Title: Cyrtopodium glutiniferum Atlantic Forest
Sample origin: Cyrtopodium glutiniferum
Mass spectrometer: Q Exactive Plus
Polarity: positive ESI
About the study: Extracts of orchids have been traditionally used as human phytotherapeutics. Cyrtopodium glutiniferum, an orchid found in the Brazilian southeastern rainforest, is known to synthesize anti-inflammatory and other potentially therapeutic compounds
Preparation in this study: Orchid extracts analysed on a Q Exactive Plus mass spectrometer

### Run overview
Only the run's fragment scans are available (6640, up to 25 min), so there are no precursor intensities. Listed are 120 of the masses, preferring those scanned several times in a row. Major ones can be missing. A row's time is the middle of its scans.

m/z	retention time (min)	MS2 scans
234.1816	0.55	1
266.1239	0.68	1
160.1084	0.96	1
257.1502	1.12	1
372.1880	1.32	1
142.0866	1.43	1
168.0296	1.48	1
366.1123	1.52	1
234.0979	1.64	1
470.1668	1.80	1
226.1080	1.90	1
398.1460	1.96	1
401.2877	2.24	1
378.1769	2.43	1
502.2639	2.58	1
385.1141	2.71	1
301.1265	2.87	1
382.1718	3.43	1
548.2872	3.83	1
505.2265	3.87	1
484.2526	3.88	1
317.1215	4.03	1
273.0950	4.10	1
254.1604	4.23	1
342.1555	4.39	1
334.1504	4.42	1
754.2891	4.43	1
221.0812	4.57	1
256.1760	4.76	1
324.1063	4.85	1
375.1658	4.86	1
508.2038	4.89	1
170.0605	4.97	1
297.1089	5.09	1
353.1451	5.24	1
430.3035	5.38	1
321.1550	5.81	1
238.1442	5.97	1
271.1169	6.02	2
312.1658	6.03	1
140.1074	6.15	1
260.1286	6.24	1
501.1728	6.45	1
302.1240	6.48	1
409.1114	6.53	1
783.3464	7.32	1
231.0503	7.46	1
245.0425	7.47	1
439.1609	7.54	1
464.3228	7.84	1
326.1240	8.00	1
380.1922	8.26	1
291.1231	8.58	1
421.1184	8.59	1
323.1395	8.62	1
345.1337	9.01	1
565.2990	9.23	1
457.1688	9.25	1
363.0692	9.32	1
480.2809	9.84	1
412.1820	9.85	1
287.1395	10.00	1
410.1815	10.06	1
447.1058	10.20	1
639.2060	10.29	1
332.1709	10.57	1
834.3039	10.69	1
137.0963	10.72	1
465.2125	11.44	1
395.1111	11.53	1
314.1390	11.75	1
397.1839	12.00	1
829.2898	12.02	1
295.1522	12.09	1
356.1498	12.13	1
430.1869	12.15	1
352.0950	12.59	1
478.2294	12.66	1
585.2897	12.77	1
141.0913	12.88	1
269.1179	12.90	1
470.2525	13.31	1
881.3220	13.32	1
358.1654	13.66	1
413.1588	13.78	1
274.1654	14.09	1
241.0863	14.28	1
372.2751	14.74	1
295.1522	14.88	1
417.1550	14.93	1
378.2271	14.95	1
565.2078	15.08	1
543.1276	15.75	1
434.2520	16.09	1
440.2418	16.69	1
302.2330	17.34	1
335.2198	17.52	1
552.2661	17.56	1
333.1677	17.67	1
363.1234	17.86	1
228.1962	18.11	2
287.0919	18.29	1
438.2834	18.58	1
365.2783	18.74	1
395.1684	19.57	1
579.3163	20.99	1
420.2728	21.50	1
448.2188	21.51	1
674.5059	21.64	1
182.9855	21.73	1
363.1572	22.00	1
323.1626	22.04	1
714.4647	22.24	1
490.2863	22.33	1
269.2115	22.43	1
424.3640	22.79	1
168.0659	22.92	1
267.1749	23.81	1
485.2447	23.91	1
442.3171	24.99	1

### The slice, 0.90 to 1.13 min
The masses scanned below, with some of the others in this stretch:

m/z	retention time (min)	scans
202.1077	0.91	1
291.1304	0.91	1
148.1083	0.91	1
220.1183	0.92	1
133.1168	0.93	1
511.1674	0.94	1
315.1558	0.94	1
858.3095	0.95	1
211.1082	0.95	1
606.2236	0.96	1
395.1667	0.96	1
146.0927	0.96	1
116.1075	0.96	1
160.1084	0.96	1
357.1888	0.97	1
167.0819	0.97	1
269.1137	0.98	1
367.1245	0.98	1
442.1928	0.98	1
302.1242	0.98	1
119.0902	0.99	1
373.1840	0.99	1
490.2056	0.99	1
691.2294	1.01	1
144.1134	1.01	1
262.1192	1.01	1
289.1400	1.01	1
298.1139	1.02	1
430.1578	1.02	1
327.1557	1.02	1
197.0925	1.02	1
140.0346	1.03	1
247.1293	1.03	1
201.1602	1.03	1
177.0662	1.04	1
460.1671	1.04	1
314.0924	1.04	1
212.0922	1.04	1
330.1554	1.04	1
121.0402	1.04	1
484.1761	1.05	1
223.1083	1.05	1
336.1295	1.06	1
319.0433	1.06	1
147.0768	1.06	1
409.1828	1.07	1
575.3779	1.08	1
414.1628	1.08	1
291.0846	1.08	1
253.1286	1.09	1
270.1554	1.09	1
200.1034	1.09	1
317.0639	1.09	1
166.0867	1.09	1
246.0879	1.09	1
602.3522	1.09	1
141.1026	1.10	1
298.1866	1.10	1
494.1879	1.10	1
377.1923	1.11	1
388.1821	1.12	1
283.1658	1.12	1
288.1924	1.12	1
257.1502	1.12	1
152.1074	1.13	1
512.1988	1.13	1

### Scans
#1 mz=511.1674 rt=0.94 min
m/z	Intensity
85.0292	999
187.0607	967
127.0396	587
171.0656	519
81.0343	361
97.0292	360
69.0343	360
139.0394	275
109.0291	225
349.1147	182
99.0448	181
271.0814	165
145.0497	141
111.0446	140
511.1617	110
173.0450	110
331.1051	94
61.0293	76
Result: Ion formula C20H31O15+; adduct and structure open. (p = 0.93).
Peaks: 61.0293 C2H5O2+; 69.0343 C4H5O+; 81.0343 C5H5O+; 85.0292 C4H5O2+; 97.0292 C5H5O2+; 99.0448 C5H7O2+; 109.0291 C6H5O2+; 111.0446 C6H7O2+; 127.0396 C6H7O3+; 139.0394 C7H7O3+; 145.0497 C6H9O4+; 171.0656 C8H11O4+; 173.0450 C7H9O5+; 187.0607 C8H11O5+; 349.1147 C14H21O10+

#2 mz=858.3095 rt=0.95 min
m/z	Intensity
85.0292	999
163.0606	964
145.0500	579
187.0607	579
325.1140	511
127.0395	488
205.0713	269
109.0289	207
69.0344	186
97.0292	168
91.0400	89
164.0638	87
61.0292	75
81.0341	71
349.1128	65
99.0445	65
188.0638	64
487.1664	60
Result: By mass alone: 145.0500 C6H9O4+, 127.0395 C6H7O3+, 109.0289 C6H5O2+, 99.0445 C5H7O2+, 97.0292 C5H5O2+, 85.0292 C4H5O2+, 81.0341 C5H5O+, 61.0292 C2H5O2+. Formula: undetermined. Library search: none.

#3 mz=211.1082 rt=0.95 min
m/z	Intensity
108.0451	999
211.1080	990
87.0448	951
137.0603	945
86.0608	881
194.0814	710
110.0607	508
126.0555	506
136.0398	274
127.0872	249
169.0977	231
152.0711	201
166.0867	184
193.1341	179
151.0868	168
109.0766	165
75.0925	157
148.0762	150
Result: Ion formula C10H15N2O3+; adduct and structure open. (p = 0.99).
Peaks: 75.0925 C3H11N2+; 86.0608 C4H8NO+; 87.0448 C4H7O2+; 108.0451 C6H6NO+; 109.0766 C6H9N2+; 110.0607 C6H8NO+; 126.0555 C6H8NO2+ (loss of C4H7NO); 127.0872 C6H11N2O+ (loss of C4H4O2); 136.0398 C7H6NO2+ (loss of C3H9NO); 137.0603 C8H9O2+ (loss of C2H6N2O); 148.0762 C9H10NO+ (loss of CH5NO2); 151.0868 C8H11N2O+ (loss of C2H4O2); 152.0711 C8H10NO2+ (loss of C2H5NO); 166.0867 C9H12NO2+ (loss of CH3NO); 169.0977 C8H13N2O2+ (loss of C2H2O); 194.0814 C10H12NO3+ (loss of NH3); 211.1080 C10H15N2O3+ (precursor)

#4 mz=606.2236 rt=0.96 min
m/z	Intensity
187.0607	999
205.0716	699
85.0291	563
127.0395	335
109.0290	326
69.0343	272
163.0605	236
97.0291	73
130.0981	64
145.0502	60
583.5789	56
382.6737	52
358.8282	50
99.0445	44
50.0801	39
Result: C22H40NO18+; most likely C22H36O18 as [M+NH4]+. No structure assigned. (p = 0.96). Class: Organooxygen compounds.
Peaks: 69.0343 C4H5O+; 85.0291 C4H5O2+; 97.0291 C5H5O2+; 99.0445 C5H7O2+; 109.0290 C6H5O2+; 127.0395 C6H7O3+; 145.0502 C6H9O4+; 163.0605 C6H11O5+; 187.0607 C8H11O5+; 205.0716 C8H13O6+

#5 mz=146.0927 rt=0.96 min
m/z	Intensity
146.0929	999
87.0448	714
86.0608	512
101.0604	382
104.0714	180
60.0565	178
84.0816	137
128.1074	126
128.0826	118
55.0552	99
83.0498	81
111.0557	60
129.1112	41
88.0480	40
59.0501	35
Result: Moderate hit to 4-guanidinobutanoic acid, N=C(N)NCCCC(=O)O; C5H11N3O2 as [M+H]+. The formula is firmer than the structure.
Peaks: 86.0608 C4H8NO+ (loss of CH4N2O); 87.0448 C4H7O2+ (loss of CH5N3); 104.0714 C4H10NO2+ (loss of CH2N2); 111.0557 C5H7N2O+ (loss of H2O + NH3); 128.0826 C5H10N3O+ (loss of H2O); 146.0929 C5H12N3O2+ (precursor)

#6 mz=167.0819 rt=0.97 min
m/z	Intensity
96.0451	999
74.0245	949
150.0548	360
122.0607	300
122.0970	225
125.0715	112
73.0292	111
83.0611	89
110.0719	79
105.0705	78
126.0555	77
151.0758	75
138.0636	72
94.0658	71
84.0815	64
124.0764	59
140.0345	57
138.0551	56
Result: Ion formula C8H11N2O2+; adduct and structure open. (p = 0.99).
Peaks: 73.0292 C3H5O2+ (loss of C5H6N2); 74.0245 C2H4NO2+ (loss of C6H7N); 83.0611 C4H7N2+ (loss of C4H4O2); 84.0815 C5H10N+ (loss of C3HNO2); 94.0658 C6H8N+ (loss of C2H3NO2); 96.0451 C5H6NO+ (loss of C3H5NO); 122.0607 C7H8NO+ (loss of CH3NO); 124.0764 C7H10NO+ (loss of HNCO); 125.0715 C6H9N2O+ (loss of C2H2O); 126.0555 C6H8NO2+ (loss of C2H3N); 138.0551 C7H8NO2+ (loss of CH3N); 150.0548 C8H8NO2+ (loss of NH3)

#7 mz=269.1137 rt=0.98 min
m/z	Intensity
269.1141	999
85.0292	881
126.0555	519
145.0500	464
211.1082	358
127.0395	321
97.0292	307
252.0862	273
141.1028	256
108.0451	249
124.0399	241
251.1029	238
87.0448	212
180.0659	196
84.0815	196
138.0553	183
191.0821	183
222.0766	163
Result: Ion formula C12H17N2O5+; adduct and structure open. (p = 0.98).
Peaks: 84.0815 C5H10N+; 85.0292 C4H5O2+; 87.0448 C4H7O2+; 97.0292 C5H5O2+; 108.0451 C6H6NO+; 124.0399 C6H6NO2+; 126.0555 C6H8NO2+; 127.0395 C6H7O3+; 138.0553 C7H8NO2+; 141.1028 C7H13N2O+; 145.0500 C6H9O4+; 180.0659 C9H10NO3+ (loss of C3H7NO2); 191.0821 C10H11N2O2+ (loss of C2H6O3); 211.1082 C10H15N2O3+ (loss of C2H2O2); 222.0766 C11H12NO4+ (loss of CH5NO); 269.1141 C12H17N2O5+ (precursor)

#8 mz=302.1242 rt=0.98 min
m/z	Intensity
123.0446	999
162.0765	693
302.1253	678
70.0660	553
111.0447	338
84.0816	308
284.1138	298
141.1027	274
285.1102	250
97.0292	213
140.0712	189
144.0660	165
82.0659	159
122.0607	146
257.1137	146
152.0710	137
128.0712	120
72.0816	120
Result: Ion formula C13H20NO7+; adduct and structure open. (p = 1.00).
Peaks: 70.0660 C4H8N+; 72.0816 C4H10N+; 82.0659 C5H8N+; 84.0816 C5H10N+; 97.0292 C5H5O2+; 111.0447 C6H7O2+; 122.0607 C7H8NO+; 123.0446 C7H7O2+; 128.0712 C6H10NO2+; 140.0712 C7H10NO2+; 144.0660 C6H10NO3+; 152.0710 C8H10NO2+; 162.0765 C6H12NO4+; 284.1138 C13H18NO6+ (loss of H2O); 302.1253 C13H20NO7+ (precursor)

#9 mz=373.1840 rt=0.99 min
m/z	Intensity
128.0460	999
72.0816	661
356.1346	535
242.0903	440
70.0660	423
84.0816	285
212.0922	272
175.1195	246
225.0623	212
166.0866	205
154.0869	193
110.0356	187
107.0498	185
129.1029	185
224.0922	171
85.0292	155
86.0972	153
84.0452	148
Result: By mass alone: 154.0869 C8H12NO2+, 129.1029 C6H13N2O+, 110.0356 C4H4N3O+, 107.0498 C7H7O+, 86.0972 C5H12N+, 85.0292 C4H5O2+, 84.0816 C5H10N+, 84.0452 C4H6NO+, 72.0816 C4H10N+, 70.0660 C4H8N+. Commonly read as 86.0972 (leucine or isoleucine immonium), 84.0816 (lysine or pipecolate immonium), 70.0660 (proline immonium), though other structures fit. Formula: undetermined. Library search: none.

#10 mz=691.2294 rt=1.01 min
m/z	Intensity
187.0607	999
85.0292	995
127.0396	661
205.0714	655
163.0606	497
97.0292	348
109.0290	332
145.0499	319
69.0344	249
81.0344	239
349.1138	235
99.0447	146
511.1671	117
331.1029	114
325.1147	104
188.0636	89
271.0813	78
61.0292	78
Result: Ion formula probably C26H43O21+. (p = 0.89).
Peaks: 61.0292 C2H5O2+; 69.0344 C4H5O+; 81.0344 C5H5O+; 85.0292 C4H5O2+; 97.0292 C5H5O2+; 99.0447 C5H7O2+; 109.0290 C6H5O2+; 127.0396 C6H7O3+; 145.0499 C6H9O4+; 163.0606 C6H11O5+; 187.0607 C8H11O5+; 205.0714 C8H13O6+; 325.1147 C12H21O10+; 349.1138 C14H21O10+; 511.1671 C20H31O15+

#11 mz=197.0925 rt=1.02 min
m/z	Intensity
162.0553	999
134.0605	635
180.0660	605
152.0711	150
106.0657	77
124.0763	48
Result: Ion formula C9H13N2O3+; adduct and structure open. (p = 0.99).
Peaks: 106.0657 C7H8N+ (loss of C2H5NO3); 124.0763 C7H10NO+ (loss of C2H3NO2); 134.0605 C8H8NO+ (loss of CH5NO2); 152.0711 C8H10NO2+ (loss of CH3NO); 162.0553 C9H8NO2+ (loss of H2O + NH3); 180.0660 C9H10NO3+ (loss of NH3)

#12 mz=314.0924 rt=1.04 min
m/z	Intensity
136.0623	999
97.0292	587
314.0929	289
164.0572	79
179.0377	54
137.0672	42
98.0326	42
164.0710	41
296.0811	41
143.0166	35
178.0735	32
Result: Formula C11H15N5O4S, ion [M+H]+. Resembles 5'-Deoxy-5'-(methylsulfinyl)adenosine (CS(=O)CC1OC(n2cnc3c(N)ncnc32)C(O)C1O) but not peak for peak; possibly an isomer. (5'-deoxyribonucleosides).
Peaks: 97.0292 C5H5O2+; 136.0623 C5H6N5+; 143.0166 C6H7O2S+; 164.0572 C6H6N5O+; 178.0735 C7H8N5O+; 314.0929 C11H16N5O4S+ (precursor)

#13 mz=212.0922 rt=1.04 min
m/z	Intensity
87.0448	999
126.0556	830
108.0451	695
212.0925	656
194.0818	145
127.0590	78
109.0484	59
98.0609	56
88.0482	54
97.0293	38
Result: Ion formula C10H14NO4+; adduct and structure open. (p = 0.99).
Peaks: 87.0448 C4H7O2+; 98.0609 C5H8NO+; 108.0451 C6H6NO+; 126.0556 C6H8NO2+ (loss of C4H6O2); 194.0818 C10H12NO3+ (loss of H2O); 212.0925 C10H14NO4+ (precursor)

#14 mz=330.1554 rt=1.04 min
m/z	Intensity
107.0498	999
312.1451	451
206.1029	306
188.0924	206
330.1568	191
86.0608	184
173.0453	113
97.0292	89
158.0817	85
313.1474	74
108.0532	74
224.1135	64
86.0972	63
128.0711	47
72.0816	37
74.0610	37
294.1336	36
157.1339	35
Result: Ion formula C15H24NO7+; adduct and structure open. (p = 0.99).
Peaks: 86.0608 C4H8NO+; 86.0972 C5H12N+; 97.0292 C5H5O2+; 107.0498 C7H7O+; 128.0711 C6H10NO2+; 158.0817 C7H12NO3+; 173.0453 C7H9O5+; 188.0924 C8H14NO4+; 206.1029 C8H16NO5+; 224.1135 C8H18NO6+; 312.1451 C15H22NO6+ (loss of H2O); 330.1568 C15H24NO7+ (precursor)

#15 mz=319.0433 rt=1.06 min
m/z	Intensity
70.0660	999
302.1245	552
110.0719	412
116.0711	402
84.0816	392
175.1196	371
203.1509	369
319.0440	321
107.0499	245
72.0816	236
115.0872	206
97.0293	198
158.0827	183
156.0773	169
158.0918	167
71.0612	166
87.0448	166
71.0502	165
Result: By mass alone: 156.0773 C6H10N3O2+, 116.0711 C5H10NO2+, 115.0872 C5H11N2O+, 110.0719 C5H8N3+, 107.0499 C7H7O+, 97.0293 C5H5O2+, 87.0448 C4H7O2+, 84.0816 C5H10N+, 72.0816 C4H10N+, 71.0612 C3H7N2+. Commonly read as 110.0719 (histidine immonium), 84.0816 (lysine or pipecolate immonium), though other structures fit. Formula: undetermined. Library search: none.

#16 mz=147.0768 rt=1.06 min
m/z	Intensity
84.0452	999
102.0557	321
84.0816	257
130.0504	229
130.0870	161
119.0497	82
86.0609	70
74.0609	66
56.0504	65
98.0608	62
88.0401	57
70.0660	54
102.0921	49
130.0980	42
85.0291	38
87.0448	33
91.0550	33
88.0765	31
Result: C5H11N2O3+; most likely C5H10N2O3 as [M+H]+. No structure assigned. (p = 0.76).
Peaks: 56.0504 C3H6N+ (loss of C2H5NO3); 70.0660 C4H8N+ (loss of CH3NO3); 74.0609 C3H8NO+ (loss of C2H3NO2); 84.0452 C4H6NO+ (loss of CH5NO2); 86.0609 C4H8NO+ (loss of CH3NO2); 88.0401 C3H6NO2+ (loss of C2H5NO); 102.0557 C4H8NO2+ (loss of CH3NO); 130.0504 C5H8NO3+ (loss of NH3)

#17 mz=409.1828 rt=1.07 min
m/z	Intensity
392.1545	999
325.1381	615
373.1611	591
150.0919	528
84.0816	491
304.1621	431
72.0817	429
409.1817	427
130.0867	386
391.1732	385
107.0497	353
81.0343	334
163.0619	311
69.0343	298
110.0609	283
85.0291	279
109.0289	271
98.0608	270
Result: Losses from the precursor: H2O to 391.1732. By mass alone: 163.0619 C7H7N4O+, 150.0919 C9H12NO+, 130.0867 C6H12NO2+, 110.0609 C6H8NO+, 109.0289 C6H5O2+, 107.0497 C7H7O+, 98.0608 C5H8NO+, 85.0291 C4H5O2+, 84.0816 C5H10N+, 81.0343 C5H5O+, 69.0343 C4H5O+. Commonly read as 84.0816 (lysine or pipecolate immonium), though other structures fit. Formula: undetermined. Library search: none.

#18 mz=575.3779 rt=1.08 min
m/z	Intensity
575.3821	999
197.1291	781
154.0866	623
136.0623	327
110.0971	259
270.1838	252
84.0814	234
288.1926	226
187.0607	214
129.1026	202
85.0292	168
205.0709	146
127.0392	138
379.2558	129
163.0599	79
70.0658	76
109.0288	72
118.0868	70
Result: Ion formula probably C26H51N6O8+. Another ion of the same compound would help confirm this. (p = 0.84).
Peaks: 70.0658 C4H8N+; 84.0814 C5H10N+; 85.0292 C4H5O2+; 109.0288 C6H5O2+; 110.0971 C7H12N+; 118.0868 C5H12NO2+; 127.0392 C6H7O3+; 129.1026 C6H13N2O+; 136.0623 C5H6N5+; 154.0866 C8H12NO2+; 187.0607 C8H11O5+; 197.1291 C10H17N2O2+; 205.0709 C8H13O6+; 288.1926 C13H26N3O4+; 575.3821 C26H51N6O8+ (precursor)

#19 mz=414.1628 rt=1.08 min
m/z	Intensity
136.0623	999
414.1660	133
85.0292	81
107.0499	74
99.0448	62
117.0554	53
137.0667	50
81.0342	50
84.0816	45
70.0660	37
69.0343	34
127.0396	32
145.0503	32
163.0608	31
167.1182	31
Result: C16H24N5O8+; most likely C16H23N5O8 as [M+H]+. No structure assigned. (p = 0.76).
Peaks: 81.0342 C5H5O+; 84.0816 C5H10N+; 85.0292 C4H5O2+; 99.0448 C5H7O2+; 107.0499 C7H7O+; 117.0554 C5H9O3+; 136.0623 C5H6N5+; 414.1660 C16H24N5O8+ (precursor)

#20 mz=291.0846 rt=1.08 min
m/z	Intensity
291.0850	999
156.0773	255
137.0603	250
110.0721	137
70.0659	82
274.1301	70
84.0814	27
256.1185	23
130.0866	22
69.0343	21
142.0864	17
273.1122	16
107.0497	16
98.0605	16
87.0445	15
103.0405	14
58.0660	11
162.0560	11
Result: By mass alone: 156.0773 C6H10N3O2+, 137.0603 C8H9O2+, 130.0866 C6H12NO2+, 110.0721 C5H8N3+, 107.0497 C7H7O+, 98.0605 C5H8NO+, 87.0445 C4H7O2+, 84.0814 C5H10N+, 70.0659 C4H8N+, 69.0343 C4H5O+. Commonly read as 110.0721 (histidine immonium), 70.0659 (proline immonium), though other structures fit. Formula: undetermined. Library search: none.

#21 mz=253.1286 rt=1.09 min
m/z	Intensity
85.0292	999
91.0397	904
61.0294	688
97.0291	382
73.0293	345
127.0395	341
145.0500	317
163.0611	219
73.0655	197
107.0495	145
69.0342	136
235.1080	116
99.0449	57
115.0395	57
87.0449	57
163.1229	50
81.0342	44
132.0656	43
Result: C10H21O7+; most likely C10H20O7 as [M+H]+. No structure assigned. (p = 0.99).
Peaks: 61.0294 C2H5O2+; 69.0342 C4H5O+; 73.0293 C3H5O2+; 73.0655 C4H9O+; 81.0342 C5H5O+; 85.0292 C4H5O2+; 87.0449 C4H7O2+; 91.0397 C3H7O3+; 97.0291 C5H5O2+; 99.0449 C5H7O2+; 107.0495 C7H7O+; 115.0395 C5H7O3+; 127.0395 C6H7O3+; 163.0611 C6H11O5+ (loss of C4H10O2)

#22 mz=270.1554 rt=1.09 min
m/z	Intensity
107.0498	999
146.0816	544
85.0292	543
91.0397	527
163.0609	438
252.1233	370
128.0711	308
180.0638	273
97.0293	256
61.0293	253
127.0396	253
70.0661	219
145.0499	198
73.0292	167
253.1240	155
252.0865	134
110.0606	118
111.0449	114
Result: Elutes with scan 21, and the two masses fit one molecule, C10H20O7, as [M+H]+ there and [M+NH4]+ here. So this ion is probably C10H24NO7+.
Peaks: 61.0293 C2H5O2+; 73.0292 C3H5O2+; 85.0292 C4H5O2+; 91.0397 C3H7O3+; 97.0293 C5H5O2+; 107.0498 C7H7O+; 111.0449 C6H7O2+; 127.0396 C6H7O3+; 145.0499 C6H9O4+

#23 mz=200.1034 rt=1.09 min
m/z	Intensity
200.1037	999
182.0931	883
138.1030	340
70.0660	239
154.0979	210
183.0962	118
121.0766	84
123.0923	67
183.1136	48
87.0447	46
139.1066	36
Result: Ion formula C8H14N3O3+; adduct and structure open. (p = 0.99).
Peaks: 70.0660 C4H8N+; 87.0447 C4H7O2+; 121.0766 C7H9N2+ (loss of CH5NO3); 123.0923 C7H11N2+ (loss of CH3NO3); 138.1030 C7H12N3+ (loss of CH2O3); 154.0979 C7H12N3O+ (loss of CH2O2); 182.0931 C8H12N3O2+ (loss of H2O); 200.1037 C8H14N3O3+ (precursor)

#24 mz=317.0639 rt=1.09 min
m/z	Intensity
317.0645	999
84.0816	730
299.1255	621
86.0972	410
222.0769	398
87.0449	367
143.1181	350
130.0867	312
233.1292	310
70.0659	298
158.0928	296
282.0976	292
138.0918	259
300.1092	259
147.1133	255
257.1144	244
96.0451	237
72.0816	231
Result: By mass alone: 158.0928 C6H12N3O2+, 147.1133 C6H15N2O2+, 138.0918 C8H12NO+, 130.0867 C6H12NO2+, 96.0451 C5H6NO+, 87.0449 C4H7O2+, 86.0972 C5H12N+, 84.0816 C5H10N+, 72.0816 C4H10N+, 70.0659 C4H8N+. Commonly read as 86.0972 (leucine or isoleucine immonium), 84.0816 (lysine or pipecolate immonium), 70.0659 (proline immonium), though other structures fit. Formula: undetermined. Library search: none.

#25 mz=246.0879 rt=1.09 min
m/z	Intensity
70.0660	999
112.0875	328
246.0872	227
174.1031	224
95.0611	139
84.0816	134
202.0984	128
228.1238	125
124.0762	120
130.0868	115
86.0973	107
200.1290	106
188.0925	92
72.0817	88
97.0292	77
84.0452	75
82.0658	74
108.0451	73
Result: Ion formula probably C12H12N3O3+. (p = 0.88).
Peaks: 70.0660 C4H8N+; 82.0658 C5H8N+; 84.0452 C4H6NO+; 95.0611 C5H7N2+; 97.0292 C5H5O2+; 108.0451 C6H6NO+; 174.1031 C10H12N3+ (loss of C2O3); 202.0984 C11H12N3O+ (loss of CO2); 246.0872 C12H12N3O3+ (precursor)

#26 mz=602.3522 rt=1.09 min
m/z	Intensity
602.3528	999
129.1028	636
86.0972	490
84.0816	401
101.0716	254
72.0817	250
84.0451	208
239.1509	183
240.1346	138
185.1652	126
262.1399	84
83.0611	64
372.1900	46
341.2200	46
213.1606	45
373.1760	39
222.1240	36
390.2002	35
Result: C26H48N7O9+; most likely C26H47N7O9 as [M+H]+. No structure assigned. (p = 1.00).
Structure candidates for C26H47N7O9 [M+H]+, most likely first: CCC(C)C(N)C(=O)NC(C(=O)NC(CCC(N)=O)C(=O)NC(CCCCN)C(=O)NC(CC(=O)O)C(=O)O)C(C)C (in silico) 0.12; none of these 0.88
Peaks: 72.0817 C4H10N+; 83.0611 C4H7N2+; 84.0451 C4H6NO+; 84.0816 C5H10N+; 86.0972 C5H12N+; 101.0716 C4H9N2O+; 129.1028 C6H13N2O+; 185.1652 C10H21N2O+; 213.1606 C11H21N2O2+; 222.1240 C11H16N3O2+; 341.2200 C16H29N4O4+; 372.1900 C15H26N5O6+; 390.2002 C15H28N5O7+; 602.3528 C26H48N7O9+ (precursor)

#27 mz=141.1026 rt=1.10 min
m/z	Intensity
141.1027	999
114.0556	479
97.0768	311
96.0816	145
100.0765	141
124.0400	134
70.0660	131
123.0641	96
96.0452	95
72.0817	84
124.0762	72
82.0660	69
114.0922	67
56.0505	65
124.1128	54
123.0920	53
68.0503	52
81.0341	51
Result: Ion formula probably C7H13N2O+. (p = 0.65).
Peaks: 56.0505 C3H6N+ (loss of C4H7NO); 68.0503 C4H6N+ (loss of C3H7NO); 70.0660 C4H8N+ (loss of C3H5NO); 72.0817 C4H10N+ (loss of C3H3NO); 81.0341 C5H5O+ (loss of C2H8N2); 82.0660 C5H8N+ (loss of C2H5NO); 96.0452 C5H6NO+ (loss of C2H7N); 96.0816 C6H10N+ (loss of CH3NO); 97.0768 C5H9N2+ (loss of C2H4O); 100.0765 C5H10NO+ (loss of C2H3N); 114.0922 C6H12NO+ (loss of HCN); 123.0920 C7H11N2+ (loss of H2O); 124.0762 C7H10NO+ (loss of NH3); 141.1027 C7H13N2O+ (precursor)

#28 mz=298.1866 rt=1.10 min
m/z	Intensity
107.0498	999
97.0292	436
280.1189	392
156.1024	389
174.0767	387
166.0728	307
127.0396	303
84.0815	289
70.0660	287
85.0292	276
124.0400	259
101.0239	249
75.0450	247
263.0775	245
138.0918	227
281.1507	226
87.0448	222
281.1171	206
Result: By mass alone: 166.0728 C6H8N5O+, 97.0292 C5H5O2+, 87.0448 C4H7O2+, 85.0292 C4H5O2+, 84.0815 C5H10N+. Commonly read as 84.0815 (lysine or pipecolate immonium), though other structures fit. Formula: undetermined. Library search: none.

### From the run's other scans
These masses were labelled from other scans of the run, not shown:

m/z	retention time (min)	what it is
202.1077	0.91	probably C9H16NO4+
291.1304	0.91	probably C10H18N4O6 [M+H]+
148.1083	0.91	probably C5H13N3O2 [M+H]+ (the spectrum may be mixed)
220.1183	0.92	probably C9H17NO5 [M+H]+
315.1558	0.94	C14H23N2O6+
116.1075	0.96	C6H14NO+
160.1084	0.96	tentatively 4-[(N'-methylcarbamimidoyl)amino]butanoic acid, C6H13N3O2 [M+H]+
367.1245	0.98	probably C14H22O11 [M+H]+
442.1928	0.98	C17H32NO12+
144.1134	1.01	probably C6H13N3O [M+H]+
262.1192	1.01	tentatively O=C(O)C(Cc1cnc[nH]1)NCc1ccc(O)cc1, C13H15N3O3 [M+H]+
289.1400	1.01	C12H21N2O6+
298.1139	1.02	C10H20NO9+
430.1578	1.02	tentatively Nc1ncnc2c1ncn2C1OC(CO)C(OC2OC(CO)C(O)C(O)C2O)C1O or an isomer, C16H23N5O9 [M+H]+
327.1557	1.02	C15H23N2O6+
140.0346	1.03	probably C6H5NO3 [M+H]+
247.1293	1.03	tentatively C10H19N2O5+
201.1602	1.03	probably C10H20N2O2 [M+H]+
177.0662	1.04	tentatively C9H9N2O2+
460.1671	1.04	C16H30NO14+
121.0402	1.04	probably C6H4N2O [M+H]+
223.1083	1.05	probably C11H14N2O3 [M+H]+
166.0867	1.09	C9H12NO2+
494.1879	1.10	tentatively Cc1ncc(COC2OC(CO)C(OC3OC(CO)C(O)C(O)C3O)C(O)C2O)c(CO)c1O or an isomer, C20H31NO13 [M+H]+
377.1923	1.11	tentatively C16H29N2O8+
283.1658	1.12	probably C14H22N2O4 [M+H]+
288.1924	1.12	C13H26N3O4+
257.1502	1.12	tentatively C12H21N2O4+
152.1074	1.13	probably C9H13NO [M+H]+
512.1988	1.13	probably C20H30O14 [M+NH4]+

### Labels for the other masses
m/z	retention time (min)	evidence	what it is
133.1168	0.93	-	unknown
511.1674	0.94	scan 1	C20H31O15+
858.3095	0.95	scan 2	unknown
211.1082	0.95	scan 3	C10H15N2O3+
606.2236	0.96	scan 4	probably C22H36O18 [M+NH4]+
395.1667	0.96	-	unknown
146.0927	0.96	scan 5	tentatively 4-guanidinobutanoic acid or an isomer, C5H11N3O2 [M+H]+
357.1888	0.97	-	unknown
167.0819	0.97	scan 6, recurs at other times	C8H11N2O2+ (perhaps background, or a peak's tail)
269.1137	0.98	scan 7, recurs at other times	C12H17N2O5+ (perhaps background, or a peak's tail)
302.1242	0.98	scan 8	C13H20NO7+
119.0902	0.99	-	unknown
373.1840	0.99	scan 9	unknown
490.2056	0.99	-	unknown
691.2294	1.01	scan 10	tentatively C26H43O21+
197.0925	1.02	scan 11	C9H13N2O3+
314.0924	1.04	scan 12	tentatively 5'-Deoxy-5'-(methylsulfinyl)adenosine or an isomer, C11H15N5O4S [M+H]+
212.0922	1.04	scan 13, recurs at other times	C10H14NO4+ (perhaps background, or a peak's tail)
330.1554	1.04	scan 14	C15H24NO7+
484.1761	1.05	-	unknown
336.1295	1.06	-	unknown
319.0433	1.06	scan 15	unknown
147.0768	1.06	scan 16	probably C5H10N2O3 [M+H]+
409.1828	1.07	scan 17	unknown
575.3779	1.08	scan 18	tentatively C26H51N6O8+
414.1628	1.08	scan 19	probably C16H23N5O8 [M+H]+
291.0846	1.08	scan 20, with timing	probably [M+K]+ of the molecule that gives 253.1286 (C10H20O7)
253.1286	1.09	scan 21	probably C10H20O7 [M+H]+
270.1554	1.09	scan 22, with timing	probably [M+NH4]+ of the molecule that gives 253.1286 (C10H20O7)
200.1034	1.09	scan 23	C8H14N3O3+
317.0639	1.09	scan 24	unknown
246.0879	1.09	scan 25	tentatively C12H12N3O3+
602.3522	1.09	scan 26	probably C26H47N7O9 [M+H]+
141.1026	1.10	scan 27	tentatively C7H13N2O+
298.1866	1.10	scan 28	unknown
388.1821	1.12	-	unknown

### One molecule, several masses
- At 1.09 min, 3 masses probably come from one molecule, C10H20O7: 253.1286 [M+H]+, 270.1554 [M+NH4]+ and 291.0846 [M+K]+.